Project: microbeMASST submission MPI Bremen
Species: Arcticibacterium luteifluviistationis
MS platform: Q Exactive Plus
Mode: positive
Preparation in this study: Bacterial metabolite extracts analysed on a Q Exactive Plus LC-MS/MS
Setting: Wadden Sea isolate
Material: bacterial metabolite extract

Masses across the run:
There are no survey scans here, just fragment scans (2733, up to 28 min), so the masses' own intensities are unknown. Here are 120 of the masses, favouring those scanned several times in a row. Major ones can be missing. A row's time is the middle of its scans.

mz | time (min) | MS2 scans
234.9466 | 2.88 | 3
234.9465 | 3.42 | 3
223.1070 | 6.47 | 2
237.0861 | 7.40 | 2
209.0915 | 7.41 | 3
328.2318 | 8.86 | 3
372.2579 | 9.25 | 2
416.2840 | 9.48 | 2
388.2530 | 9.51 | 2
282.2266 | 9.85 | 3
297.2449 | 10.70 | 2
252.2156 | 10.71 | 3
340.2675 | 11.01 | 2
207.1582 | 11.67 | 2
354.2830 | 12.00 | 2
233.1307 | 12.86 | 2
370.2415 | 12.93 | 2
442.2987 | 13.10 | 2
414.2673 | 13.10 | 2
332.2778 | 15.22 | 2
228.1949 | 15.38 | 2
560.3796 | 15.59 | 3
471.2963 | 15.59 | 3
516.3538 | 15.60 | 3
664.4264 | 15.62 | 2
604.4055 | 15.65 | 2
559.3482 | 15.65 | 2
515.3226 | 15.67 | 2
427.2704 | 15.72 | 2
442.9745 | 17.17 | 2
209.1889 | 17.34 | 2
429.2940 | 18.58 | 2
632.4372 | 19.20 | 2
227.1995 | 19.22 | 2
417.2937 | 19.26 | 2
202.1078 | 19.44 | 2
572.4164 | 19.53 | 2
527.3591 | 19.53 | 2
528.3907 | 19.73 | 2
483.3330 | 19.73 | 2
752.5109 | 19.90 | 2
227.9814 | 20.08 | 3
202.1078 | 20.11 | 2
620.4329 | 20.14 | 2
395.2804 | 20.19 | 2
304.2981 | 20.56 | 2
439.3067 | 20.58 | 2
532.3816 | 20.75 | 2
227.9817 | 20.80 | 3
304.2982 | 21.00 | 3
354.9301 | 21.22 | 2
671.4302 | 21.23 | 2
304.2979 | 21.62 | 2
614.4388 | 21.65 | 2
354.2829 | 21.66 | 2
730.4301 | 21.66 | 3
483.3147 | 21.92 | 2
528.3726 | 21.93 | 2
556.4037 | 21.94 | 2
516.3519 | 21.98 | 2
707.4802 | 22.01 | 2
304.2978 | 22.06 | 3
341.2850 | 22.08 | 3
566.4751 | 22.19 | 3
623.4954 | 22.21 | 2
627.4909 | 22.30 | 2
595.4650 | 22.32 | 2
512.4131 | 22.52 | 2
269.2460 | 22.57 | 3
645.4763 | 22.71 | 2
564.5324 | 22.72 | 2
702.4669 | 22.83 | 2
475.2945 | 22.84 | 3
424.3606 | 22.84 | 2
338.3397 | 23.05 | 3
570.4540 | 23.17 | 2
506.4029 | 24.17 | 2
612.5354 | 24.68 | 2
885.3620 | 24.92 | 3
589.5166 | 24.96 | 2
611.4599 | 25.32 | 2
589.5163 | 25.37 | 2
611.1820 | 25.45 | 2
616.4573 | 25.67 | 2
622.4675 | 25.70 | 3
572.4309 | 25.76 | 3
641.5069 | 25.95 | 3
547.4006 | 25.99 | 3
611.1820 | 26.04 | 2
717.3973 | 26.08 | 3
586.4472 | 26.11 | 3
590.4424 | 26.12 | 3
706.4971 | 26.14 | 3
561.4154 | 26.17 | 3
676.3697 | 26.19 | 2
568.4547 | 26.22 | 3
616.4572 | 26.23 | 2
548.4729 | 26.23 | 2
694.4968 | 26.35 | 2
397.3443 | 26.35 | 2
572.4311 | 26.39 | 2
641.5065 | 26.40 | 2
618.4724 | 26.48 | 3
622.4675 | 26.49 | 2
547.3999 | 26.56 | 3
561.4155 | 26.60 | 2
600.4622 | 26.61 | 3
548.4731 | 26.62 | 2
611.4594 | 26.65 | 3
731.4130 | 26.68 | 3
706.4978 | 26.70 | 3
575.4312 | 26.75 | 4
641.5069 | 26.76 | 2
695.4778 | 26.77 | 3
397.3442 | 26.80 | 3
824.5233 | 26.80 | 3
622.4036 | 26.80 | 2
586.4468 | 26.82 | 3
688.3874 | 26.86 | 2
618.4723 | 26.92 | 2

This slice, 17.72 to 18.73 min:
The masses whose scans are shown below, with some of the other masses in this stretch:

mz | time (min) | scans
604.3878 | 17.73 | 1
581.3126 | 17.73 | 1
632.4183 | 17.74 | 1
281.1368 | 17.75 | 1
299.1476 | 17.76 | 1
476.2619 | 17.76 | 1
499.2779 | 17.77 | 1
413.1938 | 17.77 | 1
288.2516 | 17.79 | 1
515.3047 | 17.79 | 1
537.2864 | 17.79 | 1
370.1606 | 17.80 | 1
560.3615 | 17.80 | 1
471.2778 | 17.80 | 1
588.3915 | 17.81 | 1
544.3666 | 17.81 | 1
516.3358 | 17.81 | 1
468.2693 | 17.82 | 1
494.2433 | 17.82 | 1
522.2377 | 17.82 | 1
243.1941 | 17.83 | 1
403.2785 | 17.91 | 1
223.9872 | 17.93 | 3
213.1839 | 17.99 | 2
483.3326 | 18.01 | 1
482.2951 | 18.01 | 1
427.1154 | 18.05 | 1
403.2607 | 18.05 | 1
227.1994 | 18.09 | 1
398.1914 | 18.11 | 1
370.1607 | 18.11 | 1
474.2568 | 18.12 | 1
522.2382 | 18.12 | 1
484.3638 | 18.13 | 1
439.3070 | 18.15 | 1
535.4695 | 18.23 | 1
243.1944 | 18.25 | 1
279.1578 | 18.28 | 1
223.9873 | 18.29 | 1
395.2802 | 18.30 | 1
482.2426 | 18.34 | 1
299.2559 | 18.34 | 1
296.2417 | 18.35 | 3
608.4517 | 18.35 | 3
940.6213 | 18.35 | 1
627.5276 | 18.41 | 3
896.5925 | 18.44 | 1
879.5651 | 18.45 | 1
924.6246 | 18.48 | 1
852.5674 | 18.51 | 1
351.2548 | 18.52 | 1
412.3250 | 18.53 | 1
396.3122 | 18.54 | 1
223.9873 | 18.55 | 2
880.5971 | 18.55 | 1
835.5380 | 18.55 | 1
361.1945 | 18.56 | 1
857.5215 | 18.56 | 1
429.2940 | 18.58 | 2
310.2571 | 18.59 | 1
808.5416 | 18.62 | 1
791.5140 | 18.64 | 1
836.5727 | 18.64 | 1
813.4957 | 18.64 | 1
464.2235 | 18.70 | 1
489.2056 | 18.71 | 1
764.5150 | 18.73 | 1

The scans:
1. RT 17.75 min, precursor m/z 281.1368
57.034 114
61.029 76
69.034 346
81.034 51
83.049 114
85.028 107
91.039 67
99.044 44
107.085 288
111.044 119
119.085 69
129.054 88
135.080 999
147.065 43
The ion is C15H21O5+. (p = 1.00).
Fragment ions: 57.034 = C3H5O+; 61.029 = C2H5O2+; 69.034 = C4H5O+; 81.034 = C5H5O+; 83.049 = C5H7O+ loss of C10H14O4; 85.028 = C4H5O2+ loss of C11H16O3; 91.039 = C3H7O3+ loss of C12H14O2; 99.044 = C5H7O2+ loss of C10H14O3; 107.085 = C8H11+ loss of C7H10O5; 111.044 = C6H7O2+ loss of C9H14O3; 119.085 = C9H11+ loss of C6H10O5; 129.054 = C6H9O3+ loss of C9H12O2; 135.080 = C9H11O+ loss of C6H10O4; 147.065 = C6H11O4+ loss of C9H10O
Chance of each structure for C15H22O6 [M+H-H2O]+: Cc1ccc(C2OC(CO)C(O)C(C(O)CO)O2)cc1C (27%); Cc1ccc(C2OCC(O)C(C(O)C(O)CO)O2)cc1C (9%); Cc1ccc(C2OCC(O)C(C(O)C(O)CO)O2)c(C)c1 (7%); not listed (57%)

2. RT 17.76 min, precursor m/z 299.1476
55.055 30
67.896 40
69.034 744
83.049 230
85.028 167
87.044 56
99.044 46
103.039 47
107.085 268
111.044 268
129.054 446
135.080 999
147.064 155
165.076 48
Likely formula C15H22O6 ([M+H]+, ion C15H23O6+). (p = 0.98).
Fragment ions: 69.034 = C4H5O+; 83.049 = C5H7O+; 85.028 = C4H5O2+; 87.044 = C4H7O2+; 99.044 = C5H7O2+; 103.039 = C4H7O3+ loss of C11H16O3; 107.085 = C8H11+ loss of C7H12O6; 111.044 = C6H7O2+ loss of C9H16O4; 129.054 = C6H9O3+ loss of C9H14O3; 135.080 = C9H11O+ loss of C6H12O5; 147.064 = C6H11O4+ loss of C9H12O2; 165.076 = C6H13O5+ loss of C9H10O
Chance of each structure for C15H22O6 [M+H]+: Cc1ccc(C2OCC(O)C(C(O)C(O)CO)O2)cc1C (14%); Cc1ccc(C2OC(CO)C(O)C(C(O)CO)O2)cc1C (11%); Cc1ccc(C2OCC(O)C(C(O)C(O)CO)O2)c(C)c1 (5%); not listed (70%)

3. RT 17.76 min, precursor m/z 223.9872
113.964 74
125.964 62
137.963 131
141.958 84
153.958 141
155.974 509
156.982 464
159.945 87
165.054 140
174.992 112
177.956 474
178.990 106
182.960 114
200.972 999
Reads as inorganic or metal-containing ion. (p = 0.80)

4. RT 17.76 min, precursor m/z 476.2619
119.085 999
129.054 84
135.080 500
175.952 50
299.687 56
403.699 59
Ion formula probably C26H38NO7+. (p = 0.61).
Fragment ions: 119.085 = C9H11+; 129.054 = C6H9O3+; 135.080 = C9H11O+

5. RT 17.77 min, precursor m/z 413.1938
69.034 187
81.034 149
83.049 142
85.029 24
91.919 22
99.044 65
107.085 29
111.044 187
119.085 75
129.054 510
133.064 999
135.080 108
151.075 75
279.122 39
Ion formula probably C24H29O6+. (p = 0.66).
Fragment ions: 69.034 = C4H5O+; 81.034 = C5H5O+; 83.049 = C5H7O+; 99.044 = C5H7O2+; 111.044 = C6H7O2+; 119.085 = C9H11+; 129.054 = C6H9O3+; 133.064 = C9H9O+; 135.080 = C9H11O+; 151.075 = C9H11O2+

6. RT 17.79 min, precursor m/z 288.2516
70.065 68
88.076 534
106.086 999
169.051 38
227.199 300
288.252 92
Level 2: Lauryl diethanolamide | C16H33NO3 | [M+H]+ | C(CCCCCC)CCCCC(=O)N(CCO)CCO Chain, branch and double-bond positions are not determined.
Fragment ions: 70.065 = C4H8N+; 88.076 = C4H10NO+; 106.086 = C4H12NO2+ loss of C12H22O; 227.199 = C14H27O2+ loss of C2H7NO; 288.252 = C16H34NO3+ precursor

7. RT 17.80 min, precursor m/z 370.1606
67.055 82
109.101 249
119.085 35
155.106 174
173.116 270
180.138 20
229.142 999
The ion is C14H29NO8P+. (p = 0.99). Class: Glycerophospholipids.
Fragment ions: 67.055 = C5H7+; 109.101 = C8H13+; 155.106 = C9H15O2+; 173.116 = C9H17O3+ loss of C5H12NO5P; 229.142 = C12H21O4+ loss of C2H8NO4P

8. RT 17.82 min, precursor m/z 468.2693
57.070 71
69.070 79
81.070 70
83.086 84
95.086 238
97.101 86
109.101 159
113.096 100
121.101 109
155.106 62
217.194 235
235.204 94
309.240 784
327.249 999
The ion is C21H43NO8P+.

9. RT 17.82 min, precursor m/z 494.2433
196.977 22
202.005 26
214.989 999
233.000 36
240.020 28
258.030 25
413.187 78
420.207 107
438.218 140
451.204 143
Candidate ion formulas, none certain: C29H37NO4P+, score 0.28. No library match.

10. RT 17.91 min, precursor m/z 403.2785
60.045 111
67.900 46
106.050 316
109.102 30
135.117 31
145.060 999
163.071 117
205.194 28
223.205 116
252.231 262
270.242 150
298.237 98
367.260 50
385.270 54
Likely formula C20H38N2O6 ([M+H]+, ion C20H39N2O6+). (p = 0.98). Class: Carboxylic acids and derivatives.
Fragment ions: 60.045 = C2H6NO+; 106.050 = C3H8NO3+; 145.060 = C5H9N2O3+; 163.071 = C5H11N2O4+; 223.205 = C15H27O+ loss of C5H12N2O5; 252.231 = C16H30NO+ loss of C4H9NO5; 270.242 = C16H32NO2+ loss of C4H7NO4; 298.237 = C17H32NO3+ loss of C3H7NO3; 385.270 = C20H37N2O5+ loss of H2O
Chance of each structure for C20H38N2O6 [M+H]+: CC(C)CCCCCCCCCC(O)CC(=O)NCC(=O)NC(CO)C(=O)O (in silico) (12%); CCCCCCCCCCCCC(O)CC(=O)NCC(=O)NC(CO)C(=O)O (in silico) (6%); not listed (82%)

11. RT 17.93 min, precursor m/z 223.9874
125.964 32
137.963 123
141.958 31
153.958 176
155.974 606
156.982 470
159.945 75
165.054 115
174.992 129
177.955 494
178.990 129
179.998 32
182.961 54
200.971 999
Reads as inorganic or metal-containing ion. (p = 0.80)

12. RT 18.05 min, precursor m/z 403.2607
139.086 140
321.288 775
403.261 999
Candidate ion formulas, none certain: C20H39N2O4S+, score 0.68. Top candidate: [M+H]+ of C20H38N2O4S. Under C20H39N2O4S+: fragment formulas: 321.288 C20H37N2O+, 139.086 C7H11N2O+. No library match.

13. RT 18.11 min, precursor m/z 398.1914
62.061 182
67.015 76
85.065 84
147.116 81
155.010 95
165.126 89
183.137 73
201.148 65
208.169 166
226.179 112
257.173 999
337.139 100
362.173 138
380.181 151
Precursor loses H2O to 380.181, 2 H2O to 362.173. Candidate ion formulas, none certain: C21H29NNaO5+, score 0.52. Top candidate: [M+Na]+ of C21H29NO5. Under C21H29NNaO5+: assigned product ions: 380.181 C21H27NNaO4+, 337.139 C19H22NaO4+, 257.173 C14H25O4+, 226.179 C13H24NO2+, 208.169 C13H22NO+, 201.148 C11H21O3+, 183.137 C11H19O2+, 165.126 C11H17O+, 147.116 C11H15+, 85.065 C5H9O+, 67.015 C2H4NaO+, 62.061 C2H8NO+. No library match.

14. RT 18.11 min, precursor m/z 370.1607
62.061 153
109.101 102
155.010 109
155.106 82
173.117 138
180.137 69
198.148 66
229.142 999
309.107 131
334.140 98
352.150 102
Tentatively the lipid LPE 9:1;O (C14H28NO8P, [M+H]+). (p = 0.65).
Fragment ions: 62.061 = C2H8NO+; 109.101 = C8H13+; 155.010 = C3H8O5P+; 155.106 = C9H15O2+; 173.117 = C9H17O3+ loss of C5H12NO5P; 180.137 = C11H18NO+; 198.148 = C11H20NO2+ loss of C3H9O6P; 229.142 = C12H21O4+ loss of C2H8NO4P; 334.140 = C14H25NO6P+ loss of 2 H2O; 352.150 = C14H27NO7P+ loss of H2O

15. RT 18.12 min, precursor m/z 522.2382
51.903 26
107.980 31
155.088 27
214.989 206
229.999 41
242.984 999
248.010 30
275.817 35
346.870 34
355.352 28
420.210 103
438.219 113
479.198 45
Candidate ion formulas, none certain: C30H37NO5P+, score 0.14. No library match.

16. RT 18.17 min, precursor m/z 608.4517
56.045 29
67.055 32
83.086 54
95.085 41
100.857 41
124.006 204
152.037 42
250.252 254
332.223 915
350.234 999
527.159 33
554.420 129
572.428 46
Likely formula C32H65NO7S ([M+H]+, ion C32H66NO7S+). (p = 0.89).
Fragment ions: 83.086 = C6H11+; 95.085 = C7H11+; 124.006 = C2H6NO3S+; 152.037 = C4H10NO3S+; 250.252 = C17H32N+; 350.234 = C17H36NO4S+
Chance of each structure for C32H65NO7S [M+H]+: RIF-1, CC(C)CCCCCCCCCCC(O)C(=O)NC(CS(=O)(=O)O)C(O)CC(O)CCCCCCCCCC(C)C (55%); not listed (45%)

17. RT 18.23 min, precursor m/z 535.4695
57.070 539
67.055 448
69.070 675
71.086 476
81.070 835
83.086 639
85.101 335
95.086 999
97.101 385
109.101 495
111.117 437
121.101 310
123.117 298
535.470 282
The ion is C34H63O4+. (p = 1.00).
Fragment ions: 57.070 = C4H9+; 67.055 = C5H7+; 69.070 = C5H9+; 71.086 = C5H11+; 81.070 = C6H9+; 83.086 = C6H11+; 85.101 = C6H13+; 95.086 = C7H11+; 97.101 = C7H13+; 109.101 = C8H13+; 111.117 = C8H15+; 121.101 = C9H13+; 123.117 = C9H15+; 535.470 = C34H63O4+ precursor

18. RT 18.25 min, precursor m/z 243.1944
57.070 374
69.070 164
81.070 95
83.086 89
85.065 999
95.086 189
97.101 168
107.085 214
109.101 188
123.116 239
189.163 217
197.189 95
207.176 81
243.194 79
The ion is C14H27O3+. (p = 1.00).
Fragment ions: 57.070 = C4H9+ loss of C10H18O3; 69.070 = C5H9+ loss of C9H18O3; 81.070 = C6H9+ loss of C8H18O3; 83.086 = C6H11+ loss of C8H16O3; 85.065 = C5H9O+ loss of C9H18O2; 95.086 = C7H11+ loss of C7H16O3; 97.101 = C7H13+ loss of C7H14O3; 107.085 = C8H11+; 109.101 = C8H13+ loss of C6H14O3; 123.116 = C9H15+ loss of C5H12O3; 189.163 = C14H21+ loss of 3 H2O; 197.189 = C13H25O+ loss of CH2O2; 243.194 = C14H27O3+ precursor

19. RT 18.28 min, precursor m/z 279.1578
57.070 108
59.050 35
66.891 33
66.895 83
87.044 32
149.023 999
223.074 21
Tentatively Dibutyl phthalate, CCCCOC(=O)c1ccccc1C(=O)OCCCC or a related isomer (C16H22O4, [M+H]+). (p = 0.52).
Fragment ions: 57.070 = C4H9+; 149.023 = C8H5O3+ loss of C8H18O

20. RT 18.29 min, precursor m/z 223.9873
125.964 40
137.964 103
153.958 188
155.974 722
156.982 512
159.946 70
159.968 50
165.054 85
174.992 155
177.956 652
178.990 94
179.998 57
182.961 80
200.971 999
Reads as inorganic or metal-containing ion. (p = 0.80)

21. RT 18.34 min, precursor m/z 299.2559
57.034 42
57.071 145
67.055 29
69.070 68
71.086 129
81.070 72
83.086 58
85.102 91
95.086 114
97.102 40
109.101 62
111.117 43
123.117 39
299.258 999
Tentatively the lipid MG 15:0 (C18H36O4, [M+H-H2O]+). (p = 0.52).
Fragment ions: 57.034 = C3H5O+; 57.071 = C4H9+; 67.055 = C5H7+; 69.070 = C5H9+; 71.086 = C5H11+; 81.070 = C6H9+; 83.086 = C6H11+; 85.102 = C6H13+; 95.086 = C7H11+; 97.102 = C7H13+; 109.101 = C8H13+ loss of C10H22O3; 111.117 = C8H15+ loss of C10H20O3; 123.117 = C9H15+ loss of C9H20O3; 299.258 = C18H35O3+ precursor

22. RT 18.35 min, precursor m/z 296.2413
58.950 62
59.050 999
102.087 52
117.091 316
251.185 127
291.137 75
Ion formula probably C14H34NO5+. This scan alone may not settle the call. (p = 0.70).
Fragment ions: 59.050 = C3H7O+; 117.091 = C6H13O2+; 251.185 = C12H27O5+ loss of C2H7N
Chance of each structure for C14H30O5 [M+NH4]+: CCOCC(C)OCC(C)OCC(C)OCC(C)O (17%); 2-[2-[2-(2-ethoxypropoxy)propoxy]propoxy]propan-1-ol, CCOC(C)COC(C)COC(C)COC(C)CO (5%); not listed (78%)

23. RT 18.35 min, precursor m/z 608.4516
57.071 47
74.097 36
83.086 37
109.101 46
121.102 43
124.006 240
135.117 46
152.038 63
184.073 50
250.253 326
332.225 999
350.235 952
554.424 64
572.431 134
Tentatively RIF-1, CC(C)CCCCCCCCCCC(O)C(=O)NC(CS(=O)(=O)O)C(O)CC(O)CCCCCCCCCC(C)C or a related isomer (C32H65NO7S, [M+H]+). (p = 0.51).
Fragment ions: 57.071 = C4H9+; 109.101 = C8H13+; 121.102 = C9H13+; 124.006 = C2H6NO3S+; 135.117 = C10H15+; 152.038 = C4H10NO3S+; 250.253 = C17H32N+; 332.225 = C17H34NO3S+; 350.235 = C17H36NO4S+; 554.424 = C32H60NO4S+ loss of 3 H2O
Chance of each structure for C32H65NO7S [M+H]+: RIF-1, CC(C)CCCCCCCCCCC(O)C(=O)NC(CS(=O)(=O)O)C(O)CC(O)CCCCCCCCCC(C)C (21%); not listed (79%)

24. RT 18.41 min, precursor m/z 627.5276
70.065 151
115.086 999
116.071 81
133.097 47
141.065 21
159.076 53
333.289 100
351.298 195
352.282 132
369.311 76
Likely formula C36H70N2O6 ([M+H]+, ion C36H71N2O6+). (p = 0.92).
Fragment ions: 70.065 = C4H8N+; 115.086 = C5H11N2O+; 116.071 = C5H10NO2+; 133.097 = C5H13N2O2+; 159.076 = C6H11N2O3+; 333.289 = C21H37N2O+; 369.311 = C21H41N2O3+

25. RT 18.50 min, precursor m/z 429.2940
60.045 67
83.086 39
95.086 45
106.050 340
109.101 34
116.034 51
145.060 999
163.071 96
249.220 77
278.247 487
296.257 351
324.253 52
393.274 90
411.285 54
Likely formula C22H40N2O6 ([M+H]+, ion C22H41N2O6+). (p = 0.96).
Fragment ions: 60.045 = C2H6NO+; 95.086 = C7H11+; 106.050 = C3H8NO3+; 116.034 = C4H6NO3+; 145.060 = C5H9N2O3+; 163.071 = C5H11N2O4+; 278.247 = C18H32NO+ loss of C4H9NO5; 296.257 = C18H34NO2+ loss of C4H7NO4; 324.253 = C19H34NO3+ loss of C3H7NO3; 393.274 = C22H37N2O4+ loss of 2 H2O; 411.285 = C22H39N2O5+ loss of H2O

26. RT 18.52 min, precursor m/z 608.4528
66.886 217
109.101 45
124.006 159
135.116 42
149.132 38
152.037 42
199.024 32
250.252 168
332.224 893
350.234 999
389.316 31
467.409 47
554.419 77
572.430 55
Likely formula C32H65NO7S ([M+H]+, ion C32H66NO7S+). (p = 0.88).
Fragment ions: 109.101 = C8H13+; 124.006 = C2H6NO3S+; 135.116 = C10H15+; 152.037 = C4H10NO3S+; 250.252 = C17H32N+; 332.224 = C17H34NO3S+; 350.234 = C17H36NO4S+; 467.409 = C29H55O4+
Chance of each structure for C32H65NO7S [M+H]+: RIF-1, CC(C)CCCCCCCCCCC(O)C(=O)NC(CS(=O)(=O)O)C(O)CC(O)CCCCCCCCCC(C)C (55%); not listed (45%)

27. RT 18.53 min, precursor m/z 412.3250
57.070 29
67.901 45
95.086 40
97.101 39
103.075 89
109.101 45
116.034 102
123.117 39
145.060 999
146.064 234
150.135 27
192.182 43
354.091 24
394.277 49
Fragments with one fitting formula: 145.060 C5H9N2O3+, 116.034 C4H6NO3+, 103.075 C5H11O2+. Formula: undetermined. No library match.

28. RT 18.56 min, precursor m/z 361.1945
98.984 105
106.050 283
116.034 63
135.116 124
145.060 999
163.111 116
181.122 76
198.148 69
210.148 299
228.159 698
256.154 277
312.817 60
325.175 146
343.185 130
Likely formula C16H28N2O7 ([M+H]+, ion C16H29N2O7+). (p = 0.98).
Fragment ions: 106.050 = C3H8NO3+; 116.034 = C4H6NO3+; 135.116 = C10H15+; 145.060 = C5H9N2O3+; 163.111 = C11H15O+ loss of C5H14N2O6; 181.122 = C11H17O2+ loss of C5H12N2O5; 198.148 = C11H20NO2+ loss of C5H9NO5; 210.148 = C12H20NO2+ loss of C4H9NO5; 228.159 = C12H22NO3+ loss of C4H7NO4; 256.154 = C13H22NO4+ loss of C3H7NO3; 325.175 = C16H25N2O5+ loss of 2 H2O; 343.185 = C16H27N2O6+ loss of H2O
Chance of each structure for C16H28N2O7 [M+H]+: O=C(O)CCCCCCCCCC(=O)NCC(=O)NC(CO)C(=O)O (in silico) (12%); not listed (88%)

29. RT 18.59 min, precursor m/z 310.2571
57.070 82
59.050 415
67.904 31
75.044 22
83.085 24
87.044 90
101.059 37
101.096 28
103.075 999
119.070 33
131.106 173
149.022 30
Likely formula C15H32O5 ([M+NH4]+, ion C15H36NO5+). (p = 0.96). Class: Organooxygen compounds.
Fragment ions: 57.070 = C4H9+; 59.050 = C3H7O+; 87.044 = C4H7O2+; 103.075 = C5H11O2+; 131.106 = C7H15O2+
Chance of each structure for C15H32O5 [M+NH4]+: CCCCOCCOCCOCOCCOCCCC (in silico) (19%); not listed (81%)

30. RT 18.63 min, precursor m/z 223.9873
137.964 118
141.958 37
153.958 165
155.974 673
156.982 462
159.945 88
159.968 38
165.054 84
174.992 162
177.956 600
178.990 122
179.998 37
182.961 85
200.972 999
Reads as inorganic or metal-containing ion. (p = 0.80)

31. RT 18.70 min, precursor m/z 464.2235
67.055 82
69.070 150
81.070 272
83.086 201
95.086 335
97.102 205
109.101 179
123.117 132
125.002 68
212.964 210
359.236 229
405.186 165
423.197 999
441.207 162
Fragments with one fitting formula: 123.117 C9H15+, 109.101 C8H13+, 97.102 C7H13+, 95.086 C7H11+, 83.086 C6H11+, 81.070 C6H9+, 69.070 C5H9+, 67.055 C5H7+. Candidate ion formulas, none certain: C28H34NO3S+, score 0.34; C22H35NNaO8+, score 0.31. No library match.

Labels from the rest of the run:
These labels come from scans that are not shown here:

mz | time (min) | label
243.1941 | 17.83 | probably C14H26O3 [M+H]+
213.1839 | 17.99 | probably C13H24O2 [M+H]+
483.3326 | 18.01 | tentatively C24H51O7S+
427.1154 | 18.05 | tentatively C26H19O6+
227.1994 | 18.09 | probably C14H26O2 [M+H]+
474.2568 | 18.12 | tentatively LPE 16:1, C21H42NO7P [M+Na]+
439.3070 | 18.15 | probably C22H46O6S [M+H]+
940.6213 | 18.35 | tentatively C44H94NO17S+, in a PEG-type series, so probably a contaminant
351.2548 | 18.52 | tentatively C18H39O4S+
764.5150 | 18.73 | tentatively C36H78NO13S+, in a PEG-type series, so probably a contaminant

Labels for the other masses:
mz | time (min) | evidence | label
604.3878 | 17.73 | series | likely an ethoxylated polymer, one of a series with steps of C2H4O
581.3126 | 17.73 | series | likely an ethoxylated polymer, one of a series with steps of C2H4O
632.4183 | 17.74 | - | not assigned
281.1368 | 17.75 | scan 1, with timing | probably [M+H-H2O]+ of the molecule that gives 299.1476 (C15H22O6)
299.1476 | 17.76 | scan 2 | probably C15H22O6 [M+H]+
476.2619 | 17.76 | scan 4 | tentatively C26H38NO7+
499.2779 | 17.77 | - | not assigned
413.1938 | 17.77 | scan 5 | tentatively C24H29O6+
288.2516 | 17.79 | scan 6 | putatively Lauryl diethanolamide or an isomer, C16H33NO3 [M+H]+, usually a lab contaminant
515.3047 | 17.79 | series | likely an ethoxylated polymer, one of a series with steps of C2H4O
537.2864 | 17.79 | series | likely an ethoxylated polymer, one of a series with steps of C2H4O
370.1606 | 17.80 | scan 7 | C14H29NO8P+
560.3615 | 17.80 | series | likely an ethoxylated polymer, one of a series with steps of C2H4O
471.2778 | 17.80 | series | likely an ethoxylated polymer, one of a series with steps of C2H4O
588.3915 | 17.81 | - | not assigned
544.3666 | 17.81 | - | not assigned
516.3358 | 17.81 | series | likely an ethoxylated polymer, one of a series with steps of C2H4O
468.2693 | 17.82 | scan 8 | probably C21H43NO8P+
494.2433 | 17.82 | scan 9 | not assigned
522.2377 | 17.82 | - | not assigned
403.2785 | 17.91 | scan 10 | probably C20H38N2O6 [M+H]+
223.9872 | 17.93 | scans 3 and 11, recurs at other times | probably an inorganic or metal-containing ion (perhaps background, or a peak's tail)
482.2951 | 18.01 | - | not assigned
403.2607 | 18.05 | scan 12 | not assigned
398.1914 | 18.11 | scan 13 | not assigned
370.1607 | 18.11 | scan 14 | tentatively LPE 9:1;O, C14H28NO8P [M+H]+
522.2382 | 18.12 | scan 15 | not assigned
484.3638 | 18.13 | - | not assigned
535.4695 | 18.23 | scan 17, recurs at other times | C34H63O4+ (perhaps background, or a peak's tail)
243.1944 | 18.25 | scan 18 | C14H27O3+
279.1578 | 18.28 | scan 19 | tentatively Dibutyl phthalate or an isomer, C16H22O4 [M+H]+, usually a lab contaminant
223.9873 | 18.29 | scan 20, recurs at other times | probably an inorganic or metal-containing ion (perhaps background, or a peak's tail)
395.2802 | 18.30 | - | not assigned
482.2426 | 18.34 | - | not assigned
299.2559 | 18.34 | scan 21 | tentatively MG 15:0, C18H36O4 [M+H-H2O]+
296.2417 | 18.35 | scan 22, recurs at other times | tentatively C14H34NO5+ (perhaps background, or a peak's tail)
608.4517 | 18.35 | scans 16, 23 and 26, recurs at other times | tentatively RIF-1 or an isomer, C32H65NO7S [M+H]+ (perhaps background, or a peak's tail)
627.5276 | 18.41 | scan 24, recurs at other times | probably C36H70N2O6 [M+H]+ (perhaps background, or a peak's tail)
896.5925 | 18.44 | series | likely an ethoxylated polymer, one of a series with steps of C2H4O
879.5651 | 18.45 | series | likely an ethoxylated polymer, one of a series with steps of C2H4O
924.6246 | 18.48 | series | likely an ethoxylated polymer, one of a series with steps of C2H4O
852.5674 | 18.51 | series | likely an ethoxylated polymer, one of a series with steps of C2H4O
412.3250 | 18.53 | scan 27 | not assigned
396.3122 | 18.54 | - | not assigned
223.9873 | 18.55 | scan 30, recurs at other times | probably an inorganic or metal-containing ion (perhaps background, or a peak's tail)
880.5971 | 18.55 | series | likely an ethoxylated polymer, one of a series with steps of C2H4O
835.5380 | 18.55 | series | likely an ethoxylated polymer, one of a series with steps of C2H4O
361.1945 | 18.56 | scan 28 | probably C16H28N2O7 [M+H]+
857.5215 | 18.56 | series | likely an ethoxylated polymer, one of a series with steps of C2H4O
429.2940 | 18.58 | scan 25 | probably C22H40N2O6 [M+H]+
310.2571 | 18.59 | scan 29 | probably C15H32O5 [M+NH4]+
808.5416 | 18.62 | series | likely an ethoxylated polymer, one of a series with steps of C2H4O
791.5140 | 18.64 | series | likely an ethoxylated polymer, one of a series with steps of C2H4O
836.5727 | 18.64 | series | likely an ethoxylated polymer, one of a series with steps of C2H4O
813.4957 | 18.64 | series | likely an ethoxylated polymer, one of a series with steps of C2H4O
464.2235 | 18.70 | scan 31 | not assigned
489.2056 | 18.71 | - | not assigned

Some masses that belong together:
- At 17.76 min, 2 masses probably come from one molecule, C15H22O6: 299.1476 [M+H]+ and 281.1368 [M+H-H2O]+.